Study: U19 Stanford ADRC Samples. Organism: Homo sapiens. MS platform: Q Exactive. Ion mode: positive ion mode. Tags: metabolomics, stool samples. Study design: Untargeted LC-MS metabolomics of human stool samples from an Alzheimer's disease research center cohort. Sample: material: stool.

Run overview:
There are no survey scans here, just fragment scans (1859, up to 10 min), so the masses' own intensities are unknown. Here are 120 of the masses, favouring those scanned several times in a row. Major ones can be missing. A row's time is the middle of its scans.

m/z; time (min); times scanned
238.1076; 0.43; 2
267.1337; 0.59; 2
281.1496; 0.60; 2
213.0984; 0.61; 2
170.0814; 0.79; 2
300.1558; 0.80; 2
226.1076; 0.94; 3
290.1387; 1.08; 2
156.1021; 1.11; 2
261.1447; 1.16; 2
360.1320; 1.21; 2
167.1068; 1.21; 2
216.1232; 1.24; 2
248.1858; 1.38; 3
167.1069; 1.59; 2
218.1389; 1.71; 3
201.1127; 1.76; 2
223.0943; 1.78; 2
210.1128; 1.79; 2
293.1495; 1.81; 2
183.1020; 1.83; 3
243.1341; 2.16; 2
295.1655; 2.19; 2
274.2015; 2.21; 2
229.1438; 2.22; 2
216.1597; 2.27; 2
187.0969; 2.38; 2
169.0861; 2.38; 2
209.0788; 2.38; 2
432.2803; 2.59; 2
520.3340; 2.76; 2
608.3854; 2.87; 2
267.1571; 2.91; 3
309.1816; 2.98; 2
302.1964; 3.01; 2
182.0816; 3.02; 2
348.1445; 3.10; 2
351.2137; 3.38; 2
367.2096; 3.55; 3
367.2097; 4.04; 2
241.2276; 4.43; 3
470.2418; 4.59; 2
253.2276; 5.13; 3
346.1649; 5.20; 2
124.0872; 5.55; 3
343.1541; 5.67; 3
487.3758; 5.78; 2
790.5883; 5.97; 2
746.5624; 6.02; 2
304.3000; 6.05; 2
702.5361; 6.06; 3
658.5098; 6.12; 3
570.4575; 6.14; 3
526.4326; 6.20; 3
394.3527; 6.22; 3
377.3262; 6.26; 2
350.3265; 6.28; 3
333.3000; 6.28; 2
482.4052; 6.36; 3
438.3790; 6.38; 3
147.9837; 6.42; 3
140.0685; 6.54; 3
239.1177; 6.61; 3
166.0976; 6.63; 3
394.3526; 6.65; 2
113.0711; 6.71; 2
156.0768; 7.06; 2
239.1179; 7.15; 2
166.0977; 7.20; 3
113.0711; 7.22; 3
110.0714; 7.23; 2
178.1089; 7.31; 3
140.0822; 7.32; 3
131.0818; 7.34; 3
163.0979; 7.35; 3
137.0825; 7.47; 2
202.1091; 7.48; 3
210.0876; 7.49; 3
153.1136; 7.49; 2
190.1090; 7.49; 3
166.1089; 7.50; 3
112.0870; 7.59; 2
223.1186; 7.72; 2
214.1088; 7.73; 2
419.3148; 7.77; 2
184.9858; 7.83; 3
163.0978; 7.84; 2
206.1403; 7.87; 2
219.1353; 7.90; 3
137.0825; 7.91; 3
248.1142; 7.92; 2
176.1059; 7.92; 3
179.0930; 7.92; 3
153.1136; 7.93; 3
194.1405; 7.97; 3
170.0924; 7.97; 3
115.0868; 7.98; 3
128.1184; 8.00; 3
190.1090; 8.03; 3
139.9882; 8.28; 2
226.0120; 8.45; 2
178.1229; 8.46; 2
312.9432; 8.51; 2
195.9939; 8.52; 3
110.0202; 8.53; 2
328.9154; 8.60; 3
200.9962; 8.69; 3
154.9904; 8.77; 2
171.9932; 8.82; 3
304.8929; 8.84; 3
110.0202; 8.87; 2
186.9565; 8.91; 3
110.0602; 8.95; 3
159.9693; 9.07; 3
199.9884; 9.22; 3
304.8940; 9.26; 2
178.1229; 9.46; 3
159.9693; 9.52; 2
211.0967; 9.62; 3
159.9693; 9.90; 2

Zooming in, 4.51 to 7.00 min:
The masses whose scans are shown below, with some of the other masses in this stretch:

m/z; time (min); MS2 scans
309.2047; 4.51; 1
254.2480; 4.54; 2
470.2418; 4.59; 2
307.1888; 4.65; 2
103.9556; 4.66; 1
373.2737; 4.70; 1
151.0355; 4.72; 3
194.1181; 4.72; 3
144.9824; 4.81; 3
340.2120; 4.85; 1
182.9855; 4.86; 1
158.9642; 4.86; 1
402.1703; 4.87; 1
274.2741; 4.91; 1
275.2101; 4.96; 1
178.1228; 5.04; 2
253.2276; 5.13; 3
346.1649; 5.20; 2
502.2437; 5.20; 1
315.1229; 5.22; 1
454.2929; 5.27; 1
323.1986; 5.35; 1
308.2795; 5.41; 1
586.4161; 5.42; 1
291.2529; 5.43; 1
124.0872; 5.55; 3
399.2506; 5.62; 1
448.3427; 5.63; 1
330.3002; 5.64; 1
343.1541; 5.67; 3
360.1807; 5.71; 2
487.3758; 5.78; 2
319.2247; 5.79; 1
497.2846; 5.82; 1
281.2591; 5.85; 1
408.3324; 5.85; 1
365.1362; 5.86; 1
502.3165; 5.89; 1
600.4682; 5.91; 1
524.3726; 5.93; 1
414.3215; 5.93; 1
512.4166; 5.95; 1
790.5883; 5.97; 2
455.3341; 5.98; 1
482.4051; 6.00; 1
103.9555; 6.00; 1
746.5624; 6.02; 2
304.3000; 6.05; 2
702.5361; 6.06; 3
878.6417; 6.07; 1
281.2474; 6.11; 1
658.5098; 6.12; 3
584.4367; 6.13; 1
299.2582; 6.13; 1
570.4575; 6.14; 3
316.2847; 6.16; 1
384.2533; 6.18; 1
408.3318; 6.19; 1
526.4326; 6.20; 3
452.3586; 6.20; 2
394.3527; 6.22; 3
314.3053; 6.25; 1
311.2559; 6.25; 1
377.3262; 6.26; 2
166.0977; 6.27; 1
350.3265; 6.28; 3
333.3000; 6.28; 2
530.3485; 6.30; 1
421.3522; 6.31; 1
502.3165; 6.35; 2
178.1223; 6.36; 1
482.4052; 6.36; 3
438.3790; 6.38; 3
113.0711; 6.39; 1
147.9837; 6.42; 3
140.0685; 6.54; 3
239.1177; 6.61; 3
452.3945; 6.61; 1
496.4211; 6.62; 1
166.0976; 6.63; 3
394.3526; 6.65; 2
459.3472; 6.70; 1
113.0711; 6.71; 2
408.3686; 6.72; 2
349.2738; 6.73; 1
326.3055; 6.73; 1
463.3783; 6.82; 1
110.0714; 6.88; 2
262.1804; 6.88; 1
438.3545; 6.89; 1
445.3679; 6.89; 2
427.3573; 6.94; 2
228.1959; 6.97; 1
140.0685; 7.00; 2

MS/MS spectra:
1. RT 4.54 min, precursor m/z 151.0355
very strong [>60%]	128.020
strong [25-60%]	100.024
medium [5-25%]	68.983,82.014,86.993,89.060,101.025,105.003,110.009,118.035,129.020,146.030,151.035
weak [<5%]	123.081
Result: Reads as magnesium adduct ion (MgC5H7N2O2+).

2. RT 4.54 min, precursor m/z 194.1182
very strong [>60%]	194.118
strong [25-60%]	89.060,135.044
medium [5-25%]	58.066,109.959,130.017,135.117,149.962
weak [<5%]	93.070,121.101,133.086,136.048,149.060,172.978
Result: Best ion formula, uncertain: C11H16NO2+.

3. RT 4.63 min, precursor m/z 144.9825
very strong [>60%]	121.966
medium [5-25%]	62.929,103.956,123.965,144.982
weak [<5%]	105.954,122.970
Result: Reads as inorganic or metal-containing ion.

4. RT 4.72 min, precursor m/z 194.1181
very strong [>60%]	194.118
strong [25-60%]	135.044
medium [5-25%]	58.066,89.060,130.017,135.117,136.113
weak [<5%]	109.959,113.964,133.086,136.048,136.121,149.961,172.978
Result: Best ion formula, uncertain: C11H16NO2+.

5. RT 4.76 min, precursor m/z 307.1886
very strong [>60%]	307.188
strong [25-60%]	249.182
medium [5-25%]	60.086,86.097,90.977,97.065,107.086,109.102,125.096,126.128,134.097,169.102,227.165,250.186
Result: Small ions: 134.097 C9H12N+, 126.128 C8H16N+, 107.086 C8H11+, 97.065 C6H9O+, 86.097 C5H12N+.

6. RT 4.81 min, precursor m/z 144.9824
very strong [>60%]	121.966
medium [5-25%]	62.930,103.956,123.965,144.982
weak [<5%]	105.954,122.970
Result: Reads as inorganic or metal-containing ion.

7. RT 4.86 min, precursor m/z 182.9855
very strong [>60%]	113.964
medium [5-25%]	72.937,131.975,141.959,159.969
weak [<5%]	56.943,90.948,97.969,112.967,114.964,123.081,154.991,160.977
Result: Reads as inorganic or metal-containing ion.

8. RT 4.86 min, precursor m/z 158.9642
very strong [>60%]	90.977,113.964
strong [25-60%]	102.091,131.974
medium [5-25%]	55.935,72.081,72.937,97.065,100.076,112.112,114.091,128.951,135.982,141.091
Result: Reads as salt cluster ion.

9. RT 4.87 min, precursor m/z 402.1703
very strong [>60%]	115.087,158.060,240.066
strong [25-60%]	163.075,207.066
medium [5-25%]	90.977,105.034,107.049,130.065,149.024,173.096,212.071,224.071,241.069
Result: Small ions: 130.065 C9H8N+, 115.087 C5H11N2O+, 107.049 C7H7O+.

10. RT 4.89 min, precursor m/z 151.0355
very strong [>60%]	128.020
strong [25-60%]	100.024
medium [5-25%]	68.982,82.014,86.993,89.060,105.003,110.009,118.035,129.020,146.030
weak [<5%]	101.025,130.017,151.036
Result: Reads as magnesium adduct ion (MgC5H7N2O2+).

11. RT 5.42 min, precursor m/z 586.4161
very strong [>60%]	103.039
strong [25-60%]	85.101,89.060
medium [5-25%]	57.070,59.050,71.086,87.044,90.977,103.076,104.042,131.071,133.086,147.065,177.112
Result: [M+NH4]+ of C28H56O11; a weak lead is CCCCCCCCCCOCCOCCOCCOCCOCCOCCOCCOCCOCC(=O)O or something close to it.

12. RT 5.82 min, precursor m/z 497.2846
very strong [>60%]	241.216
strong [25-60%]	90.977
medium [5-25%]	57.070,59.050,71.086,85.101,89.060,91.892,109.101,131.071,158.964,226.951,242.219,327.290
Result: Small ions: 131.071 C6H11O3+, 85.101 C6H13+, 71.086 C5H11+, 59.050 C3H7O+, 57.070 C4H9+.

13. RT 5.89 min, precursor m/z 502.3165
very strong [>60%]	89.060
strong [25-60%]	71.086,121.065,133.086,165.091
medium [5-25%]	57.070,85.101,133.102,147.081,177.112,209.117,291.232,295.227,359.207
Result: [M+NH4]+ of C29H40O6; a weak lead is CCCc1ccc(C2OC(C(O)CO)C3OC(c4ccc(CCC)cc4)OC(CCC)C3O2)cc1 or something close to it.
Chance of each structure for C29H40O6 [M+NH4]+: CCCc1ccc(C2OC(C(O)CO)C3OC(c4ccc(CCC)cc4)OC(CCC)C3O2)cc1 23%; not listed 77%

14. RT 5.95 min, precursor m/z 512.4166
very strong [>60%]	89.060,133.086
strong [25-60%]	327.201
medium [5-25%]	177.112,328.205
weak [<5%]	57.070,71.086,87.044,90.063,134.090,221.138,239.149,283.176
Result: C26H58NO8+; most likely C26H54O8 as [M+NH4]+. No structure assigned. Class: Organooxygen compounds.

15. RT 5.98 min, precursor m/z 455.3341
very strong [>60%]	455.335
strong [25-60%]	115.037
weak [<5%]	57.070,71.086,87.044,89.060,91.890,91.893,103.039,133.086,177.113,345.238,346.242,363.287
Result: C24H48NaO6+; most likely C24H48O6 as [M+Na]+. No structure assigned.

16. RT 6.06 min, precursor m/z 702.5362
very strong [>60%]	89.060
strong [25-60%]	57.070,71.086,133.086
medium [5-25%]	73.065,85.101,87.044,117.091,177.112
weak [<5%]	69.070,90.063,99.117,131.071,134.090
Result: C35H76NO12+; most likely C35H72O12 as [M+NH4]+. No structure assigned.

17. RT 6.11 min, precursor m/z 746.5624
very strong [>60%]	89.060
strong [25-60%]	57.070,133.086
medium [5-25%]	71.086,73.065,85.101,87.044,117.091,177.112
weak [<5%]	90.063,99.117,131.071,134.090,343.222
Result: C37H80NO13+; most likely C37H76O13 as [M+NH4]+. No structure assigned.

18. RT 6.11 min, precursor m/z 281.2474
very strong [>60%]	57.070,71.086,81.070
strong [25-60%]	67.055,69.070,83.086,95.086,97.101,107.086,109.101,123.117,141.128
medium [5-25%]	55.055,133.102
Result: Ion formula C18H33O2+; adduct and structure open.

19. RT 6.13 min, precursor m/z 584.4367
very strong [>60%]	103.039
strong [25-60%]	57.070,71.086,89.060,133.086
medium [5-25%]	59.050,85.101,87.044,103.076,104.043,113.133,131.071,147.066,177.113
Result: C29H62NO10+; most likely C29H58O10 as [M+NH4]+. No structure assigned. Class: Carboxylic acids and derivatives.
Chance of each structure for C29H58O10 [M+NH4]+: CCCCCCCCCCCCCOCCOCCOCCOCCOCCOCCOCCOCC(=O)O 50%; not listed 50%

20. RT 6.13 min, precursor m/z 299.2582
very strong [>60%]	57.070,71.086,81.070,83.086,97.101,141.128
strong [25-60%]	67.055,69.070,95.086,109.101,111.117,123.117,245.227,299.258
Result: Ion formula C18H35O3+; adduct and structure open.

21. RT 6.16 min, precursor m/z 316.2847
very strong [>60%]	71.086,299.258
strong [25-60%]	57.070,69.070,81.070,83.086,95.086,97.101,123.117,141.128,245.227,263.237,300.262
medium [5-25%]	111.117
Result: Ion formula C18H38NO3+; adduct and structure open.

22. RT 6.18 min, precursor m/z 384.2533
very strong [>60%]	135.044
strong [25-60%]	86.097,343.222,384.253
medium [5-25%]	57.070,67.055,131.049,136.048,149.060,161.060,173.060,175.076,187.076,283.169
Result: Level 3: C24H33NO3 | [M+H]+ | guineensine or isomer | CC(C)CNC(=O)C=CC=CCCCCCCC=Cc1ccc2c(c1)OCO2 The spectrum does not place double bonds or branches.

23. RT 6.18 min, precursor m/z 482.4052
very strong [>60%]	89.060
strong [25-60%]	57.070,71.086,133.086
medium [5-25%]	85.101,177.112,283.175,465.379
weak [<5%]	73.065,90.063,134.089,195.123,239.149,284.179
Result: C25H56NO7+; most likely C25H52O7 as [M+NH4]+. No structure assigned. Class: Organooxygen compounds.

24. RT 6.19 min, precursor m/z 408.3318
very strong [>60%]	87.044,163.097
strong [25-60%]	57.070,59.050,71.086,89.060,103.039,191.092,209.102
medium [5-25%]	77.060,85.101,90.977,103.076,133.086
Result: C21H46NO6+; most likely C21H42O6 as [M+NH4]+. No structure assigned.

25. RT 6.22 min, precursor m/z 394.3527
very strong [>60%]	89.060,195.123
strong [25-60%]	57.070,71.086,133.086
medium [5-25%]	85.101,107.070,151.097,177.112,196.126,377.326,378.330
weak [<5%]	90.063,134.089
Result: C21H48NO5+; most likely C21H44O5 as [M+NH4]+. No structure assigned.

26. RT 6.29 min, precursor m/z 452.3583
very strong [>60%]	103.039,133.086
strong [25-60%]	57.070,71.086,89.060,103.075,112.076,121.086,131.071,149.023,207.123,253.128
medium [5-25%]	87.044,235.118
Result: Ion formula C23H50NO7+; adduct and structure open.

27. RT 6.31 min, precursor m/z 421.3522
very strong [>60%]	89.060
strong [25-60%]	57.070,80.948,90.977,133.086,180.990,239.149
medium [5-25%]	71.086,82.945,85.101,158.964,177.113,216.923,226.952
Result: C23H49O6+; most likely C23H48O6 as [M+H]+. No structure assigned. Class: Organooxygen compounds.
Chance of each structure for C23H48O6 [M+H]+: 2-[2-[2-[2-(2-tridecoxyethoxy)ethoxy]ethoxy]ethoxy]ethanol, CCCCCCCCCCCCCOCCOCCOCCOCCOCCO 48%; not listed 52%

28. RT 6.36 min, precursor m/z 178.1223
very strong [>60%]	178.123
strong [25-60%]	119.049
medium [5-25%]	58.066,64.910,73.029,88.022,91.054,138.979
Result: Ion formula C11H16NO+; adduct and structure open.
Chance of each structure for C11H16NO [M]+: trimethyl(phenacyl)azanium, C[N+](C)(C)CC(=O)c1ccccc1 40%; (2-formylphenyl)methyl-trimethylazanium, C[N+](C)(C)Cc1ccccc1C=O 14%; (3-formylphenyl)methyl-trimethylazanium, C[N+](C)(C)Cc1cccc(C=O)c1 10%; (4-formylphenyl)methyl-trimethylazanium, C[N+](C)(C)Cc1ccc(C=O)cc1 3%; not listed 33%

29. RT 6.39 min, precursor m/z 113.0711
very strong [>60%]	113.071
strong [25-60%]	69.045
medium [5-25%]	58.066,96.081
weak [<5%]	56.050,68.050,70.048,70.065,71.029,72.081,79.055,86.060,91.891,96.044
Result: C5H9N2O+; most likely C5H8N2O as [M+H]+. No structure assigned.
Chance of each structure for C5H8N2O [M+H]+: morpholine-4-carbonitrile, N#CN1CCOCC1 46%; OCCn1ccnc1 8%; 2,3,7,7a-tetrahydroimidazo[5,1-b][1,3]oxazole, C1=NCC2OCCN12 3%; not listed 43%

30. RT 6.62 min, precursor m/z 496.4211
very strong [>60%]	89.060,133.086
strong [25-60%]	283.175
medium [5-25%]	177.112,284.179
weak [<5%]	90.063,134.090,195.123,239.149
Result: C26H58NO7+; most likely C26H54O7 as [M+NH4]+. No structure assigned.

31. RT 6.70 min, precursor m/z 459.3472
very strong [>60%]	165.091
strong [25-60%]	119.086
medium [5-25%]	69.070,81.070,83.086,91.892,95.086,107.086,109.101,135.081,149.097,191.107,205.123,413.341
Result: Ion formula C29H47O4+; adduct and structure open.

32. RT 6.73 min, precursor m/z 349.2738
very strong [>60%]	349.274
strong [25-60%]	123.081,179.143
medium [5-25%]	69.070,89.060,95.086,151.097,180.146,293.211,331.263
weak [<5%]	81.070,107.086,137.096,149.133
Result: Ion formula C22H37O3+; adduct and structure open.

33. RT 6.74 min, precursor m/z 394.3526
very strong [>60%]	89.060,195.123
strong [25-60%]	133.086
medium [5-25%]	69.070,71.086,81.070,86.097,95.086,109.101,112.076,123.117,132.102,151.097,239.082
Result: Ion formula C21H48NO5+; adduct and structure open. Class: Organooxygen compounds.

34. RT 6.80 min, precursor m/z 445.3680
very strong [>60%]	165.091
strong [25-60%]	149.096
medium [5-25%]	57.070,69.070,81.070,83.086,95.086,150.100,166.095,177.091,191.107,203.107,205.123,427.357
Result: Ion formula C29H49O3+; adduct and structure open.

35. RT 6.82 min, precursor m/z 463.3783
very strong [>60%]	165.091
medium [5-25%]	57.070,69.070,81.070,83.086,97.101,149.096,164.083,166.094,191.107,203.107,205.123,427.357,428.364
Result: [M+H]+ of C29H50O4; a weak lead is Cc1c(C)c2c(c(C)c1O)CCC(C)(CCCC(C)CCCC(C)(O)CCCC(C)(C)O)O2 or something close to it. Class: Prenol lipids.
Chance of each structure for C29H50O4 [M+H]+: Cc1c(C)c2c(c(C)c1O)CCC(C)(CCCC(C)CCCC(C)(O)CCCC(C)(C)O)O2 15%; Cc1c(C)c2c(c(C)c1O)CCC(C)(CCCC(C)CC(O)CC(C)CCCC(C)(C)O)O2 5%; not listed 80%

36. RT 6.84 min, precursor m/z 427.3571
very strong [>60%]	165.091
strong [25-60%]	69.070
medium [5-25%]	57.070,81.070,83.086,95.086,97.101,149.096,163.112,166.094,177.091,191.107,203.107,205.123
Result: Ion formula C29H47O2+; adduct and structure open.

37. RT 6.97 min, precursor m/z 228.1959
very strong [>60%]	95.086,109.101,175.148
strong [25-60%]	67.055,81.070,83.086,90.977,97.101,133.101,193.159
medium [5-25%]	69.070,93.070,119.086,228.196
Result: Ion formula C13H26NO2+; adduct and structure open.

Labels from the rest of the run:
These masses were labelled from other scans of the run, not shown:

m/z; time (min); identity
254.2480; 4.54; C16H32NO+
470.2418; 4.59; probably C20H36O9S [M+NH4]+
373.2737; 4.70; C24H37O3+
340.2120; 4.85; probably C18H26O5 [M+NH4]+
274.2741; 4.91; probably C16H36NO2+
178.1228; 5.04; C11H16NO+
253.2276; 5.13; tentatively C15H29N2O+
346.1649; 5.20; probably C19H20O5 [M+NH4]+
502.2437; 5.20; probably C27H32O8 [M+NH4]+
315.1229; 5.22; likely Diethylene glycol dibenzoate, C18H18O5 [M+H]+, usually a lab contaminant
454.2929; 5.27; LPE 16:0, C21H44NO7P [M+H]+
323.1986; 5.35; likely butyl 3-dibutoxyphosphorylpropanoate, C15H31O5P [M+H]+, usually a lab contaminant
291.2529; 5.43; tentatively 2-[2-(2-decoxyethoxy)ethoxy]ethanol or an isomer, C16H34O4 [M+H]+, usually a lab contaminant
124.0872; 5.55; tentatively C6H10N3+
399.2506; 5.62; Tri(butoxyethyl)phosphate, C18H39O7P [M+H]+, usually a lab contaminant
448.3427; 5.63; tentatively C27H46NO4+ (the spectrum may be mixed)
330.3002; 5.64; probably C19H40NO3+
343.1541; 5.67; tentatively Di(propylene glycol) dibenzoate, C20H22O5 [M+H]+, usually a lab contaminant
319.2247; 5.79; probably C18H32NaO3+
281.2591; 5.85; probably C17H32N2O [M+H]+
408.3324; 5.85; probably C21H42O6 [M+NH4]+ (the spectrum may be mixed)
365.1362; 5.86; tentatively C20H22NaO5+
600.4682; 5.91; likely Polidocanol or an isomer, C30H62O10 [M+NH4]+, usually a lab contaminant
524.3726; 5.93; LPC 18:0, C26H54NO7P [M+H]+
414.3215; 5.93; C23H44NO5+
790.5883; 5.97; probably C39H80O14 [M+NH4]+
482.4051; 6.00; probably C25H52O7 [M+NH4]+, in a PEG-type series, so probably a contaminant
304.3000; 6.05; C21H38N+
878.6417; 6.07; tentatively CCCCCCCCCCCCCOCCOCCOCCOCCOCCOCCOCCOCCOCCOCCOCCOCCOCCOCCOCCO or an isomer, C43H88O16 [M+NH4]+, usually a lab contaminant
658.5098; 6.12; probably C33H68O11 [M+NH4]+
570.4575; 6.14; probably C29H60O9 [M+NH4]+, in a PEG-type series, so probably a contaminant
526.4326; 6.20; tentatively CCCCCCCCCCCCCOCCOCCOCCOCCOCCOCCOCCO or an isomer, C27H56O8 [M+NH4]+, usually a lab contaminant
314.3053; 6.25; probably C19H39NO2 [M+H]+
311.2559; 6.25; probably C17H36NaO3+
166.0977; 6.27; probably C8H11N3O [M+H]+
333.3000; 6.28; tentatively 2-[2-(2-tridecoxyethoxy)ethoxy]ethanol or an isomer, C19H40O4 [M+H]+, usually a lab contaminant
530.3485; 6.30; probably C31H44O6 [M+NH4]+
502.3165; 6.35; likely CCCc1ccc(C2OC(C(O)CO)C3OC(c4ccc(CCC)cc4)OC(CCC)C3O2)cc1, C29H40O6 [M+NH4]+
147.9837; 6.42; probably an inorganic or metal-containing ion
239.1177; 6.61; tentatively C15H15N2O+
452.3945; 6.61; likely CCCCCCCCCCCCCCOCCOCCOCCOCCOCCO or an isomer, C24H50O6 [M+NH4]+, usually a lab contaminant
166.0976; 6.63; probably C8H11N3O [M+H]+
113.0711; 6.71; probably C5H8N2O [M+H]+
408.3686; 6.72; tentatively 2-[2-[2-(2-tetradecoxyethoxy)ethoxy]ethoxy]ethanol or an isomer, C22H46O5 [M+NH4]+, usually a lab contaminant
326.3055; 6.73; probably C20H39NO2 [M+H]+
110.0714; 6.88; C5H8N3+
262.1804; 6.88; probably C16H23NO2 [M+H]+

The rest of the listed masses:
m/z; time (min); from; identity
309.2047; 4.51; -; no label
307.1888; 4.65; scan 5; no label
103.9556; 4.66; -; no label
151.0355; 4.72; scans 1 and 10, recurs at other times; probably a magnesium adduct ion (perhaps background, or a peak's tail)
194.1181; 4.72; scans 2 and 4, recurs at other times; tentatively C11H16NO2+ (perhaps background, or a peak's tail)
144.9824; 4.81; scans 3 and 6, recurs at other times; probably an inorganic or metal-containing ion (perhaps background, or a peak's tail)
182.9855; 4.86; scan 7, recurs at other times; probably an inorganic or metal-containing ion (perhaps background, or a peak's tail)
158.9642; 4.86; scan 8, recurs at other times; probably a salt cluster ion (perhaps background, or a peak's tail)
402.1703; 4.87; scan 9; no label
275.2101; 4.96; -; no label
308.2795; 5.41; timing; probably [M+NH4]+ of the molecule that gives 291.2529 (tentatively 2-[2-(2-decoxyethoxy)ethoxy]ethanol or an isomer), usually a lab contaminant
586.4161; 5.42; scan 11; tentatively CCCCCCCCCCOCCOCCOCCOCCOCCOCCOCCOCCOCC(=O)O or an isomer, C28H56O11 [M+NH4]+, usually a lab contaminant
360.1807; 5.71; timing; probably [M+NH4]+ of the molecule that gives 343.1541 (tentatively Di(propylene glycol) dibenzoate), usually a lab contaminant
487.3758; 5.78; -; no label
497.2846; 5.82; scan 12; no label
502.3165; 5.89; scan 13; tentatively CCCc1ccc(C2OC(C(O)CO)C3OC(c4ccc(CCC)cc4)OC(CCC)C3O2)cc1 or an isomer, C29H40O6 [M+NH4]+
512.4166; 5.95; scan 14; probably C26H54O8 [M+NH4]+, in a PEG-type series, so probably a contaminant
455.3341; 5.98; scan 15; probably C24H48O6 [M+Na]+
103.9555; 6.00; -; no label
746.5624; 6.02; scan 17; probably C37H76O13 [M+NH4]+
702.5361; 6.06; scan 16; probably C35H72O12 [M+NH4]+
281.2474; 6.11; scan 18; C18H33O2+
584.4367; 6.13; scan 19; probably C29H58O10 [M+NH4]+
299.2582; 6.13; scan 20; C18H35O3+
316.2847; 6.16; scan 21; C18H38NO3+
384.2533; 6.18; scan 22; tentatively guineensine or an isomer, C24H33NO3 [M+H]+
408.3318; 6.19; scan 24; probably C21H42O6 [M+NH4]+
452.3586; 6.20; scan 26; C23H50NO7+
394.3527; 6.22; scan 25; probably C21H44O5 [M+NH4]+, in a PEG-type series, so probably a contaminant
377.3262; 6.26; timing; probably [M+H]+ of the molecule that gives 394.3527 (C21H44O5), in a PEG-type series, so probably a contaminant
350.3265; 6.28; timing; probably [M+NH4]+ of the molecule that gives 333.3000 (tentatively 2-[2-(2-tridecoxyethoxy)ethoxy]ethanol or an isomer), usually a lab contaminant
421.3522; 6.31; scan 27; probably C23H48O6 [M+H]+
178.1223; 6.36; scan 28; C11H16NO+
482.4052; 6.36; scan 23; probably C25H52O7 [M+NH4]+, in a PEG-type series, so probably a contaminant
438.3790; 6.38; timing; probably [M+NH4]+ of the molecule that gives 421.3522 (C23H48O6)
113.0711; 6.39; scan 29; probably C5H8N2O [M+H]+
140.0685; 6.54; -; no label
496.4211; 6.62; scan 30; probably C26H54O7 [M+NH4]+, in a PEG-type series, so probably a contaminant
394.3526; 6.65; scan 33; C21H48NO5+, in a PEG-type series, so probably a contaminant
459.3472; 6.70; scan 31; C29H47O4+
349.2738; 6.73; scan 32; C22H37O3+
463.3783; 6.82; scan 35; tentatively Cc1c(C)c2c(c(C)c1O)CCC(C)(CCCC(C)CCCC(C)(O)CCCC(C)(C)O)O2 or an isomer, C29H50O4 [M+H]+
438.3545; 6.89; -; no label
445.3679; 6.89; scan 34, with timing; probably [M+H-H2O]+ of the molecule that gives 463.3783 (C29H50O4)
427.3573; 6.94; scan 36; C29H47O2+
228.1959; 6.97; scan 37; C13H26NO2+
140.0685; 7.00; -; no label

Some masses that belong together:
- At 5.43 min, 2 masses probably come from one molecule, tentatively 2-[2-(2-decoxyethoxy)ethoxy]ethanol or an isomer (C16H34O4), usually a lab contaminant: 291.2529 [M+H]+ and 308.2795 [M+NH4]+.
- At 5.67 min, 2 masses probably come from one molecule, tentatively Di(propylene glycol) dibenzoate (C20H22O5), usually a lab contaminant: 343.1541 [M+H]+ and 360.1807 [M+NH4]+.
- At 6.22 min, 2 masses probably come from one molecule, C21H44O5, in a PEG-type series, so probably a contaminant: 394.3527 [M+NH4]+ and 377.3262 [M+H]+.
- At 6.28 min, 2 masses probably come from one molecule, tentatively 2-[2-(2-tridecoxyethoxy)ethoxy]ethanol or an isomer (C19H40O4), usually a lab contaminant: 333.3000 [M+H]+ and 350.3265 [M+NH4]+.
- At 6.31 min, 2 masses probably come from one molecule, C23H48O6: 421.3522 [M+H]+ and 438.3790 [M+NH4]+.
- At 6.82 min, 2 masses probably come from one molecule, tentatively Cc1c(C)c2c(c(C)c1O)CCC(C)(CCCC(C)CCCC(C)(O)CCCC(C)(C)O)O2 or an isomer (C29H50O4): 463.3783 [M+H]+ and 445.3679 [M+H-H2O]+.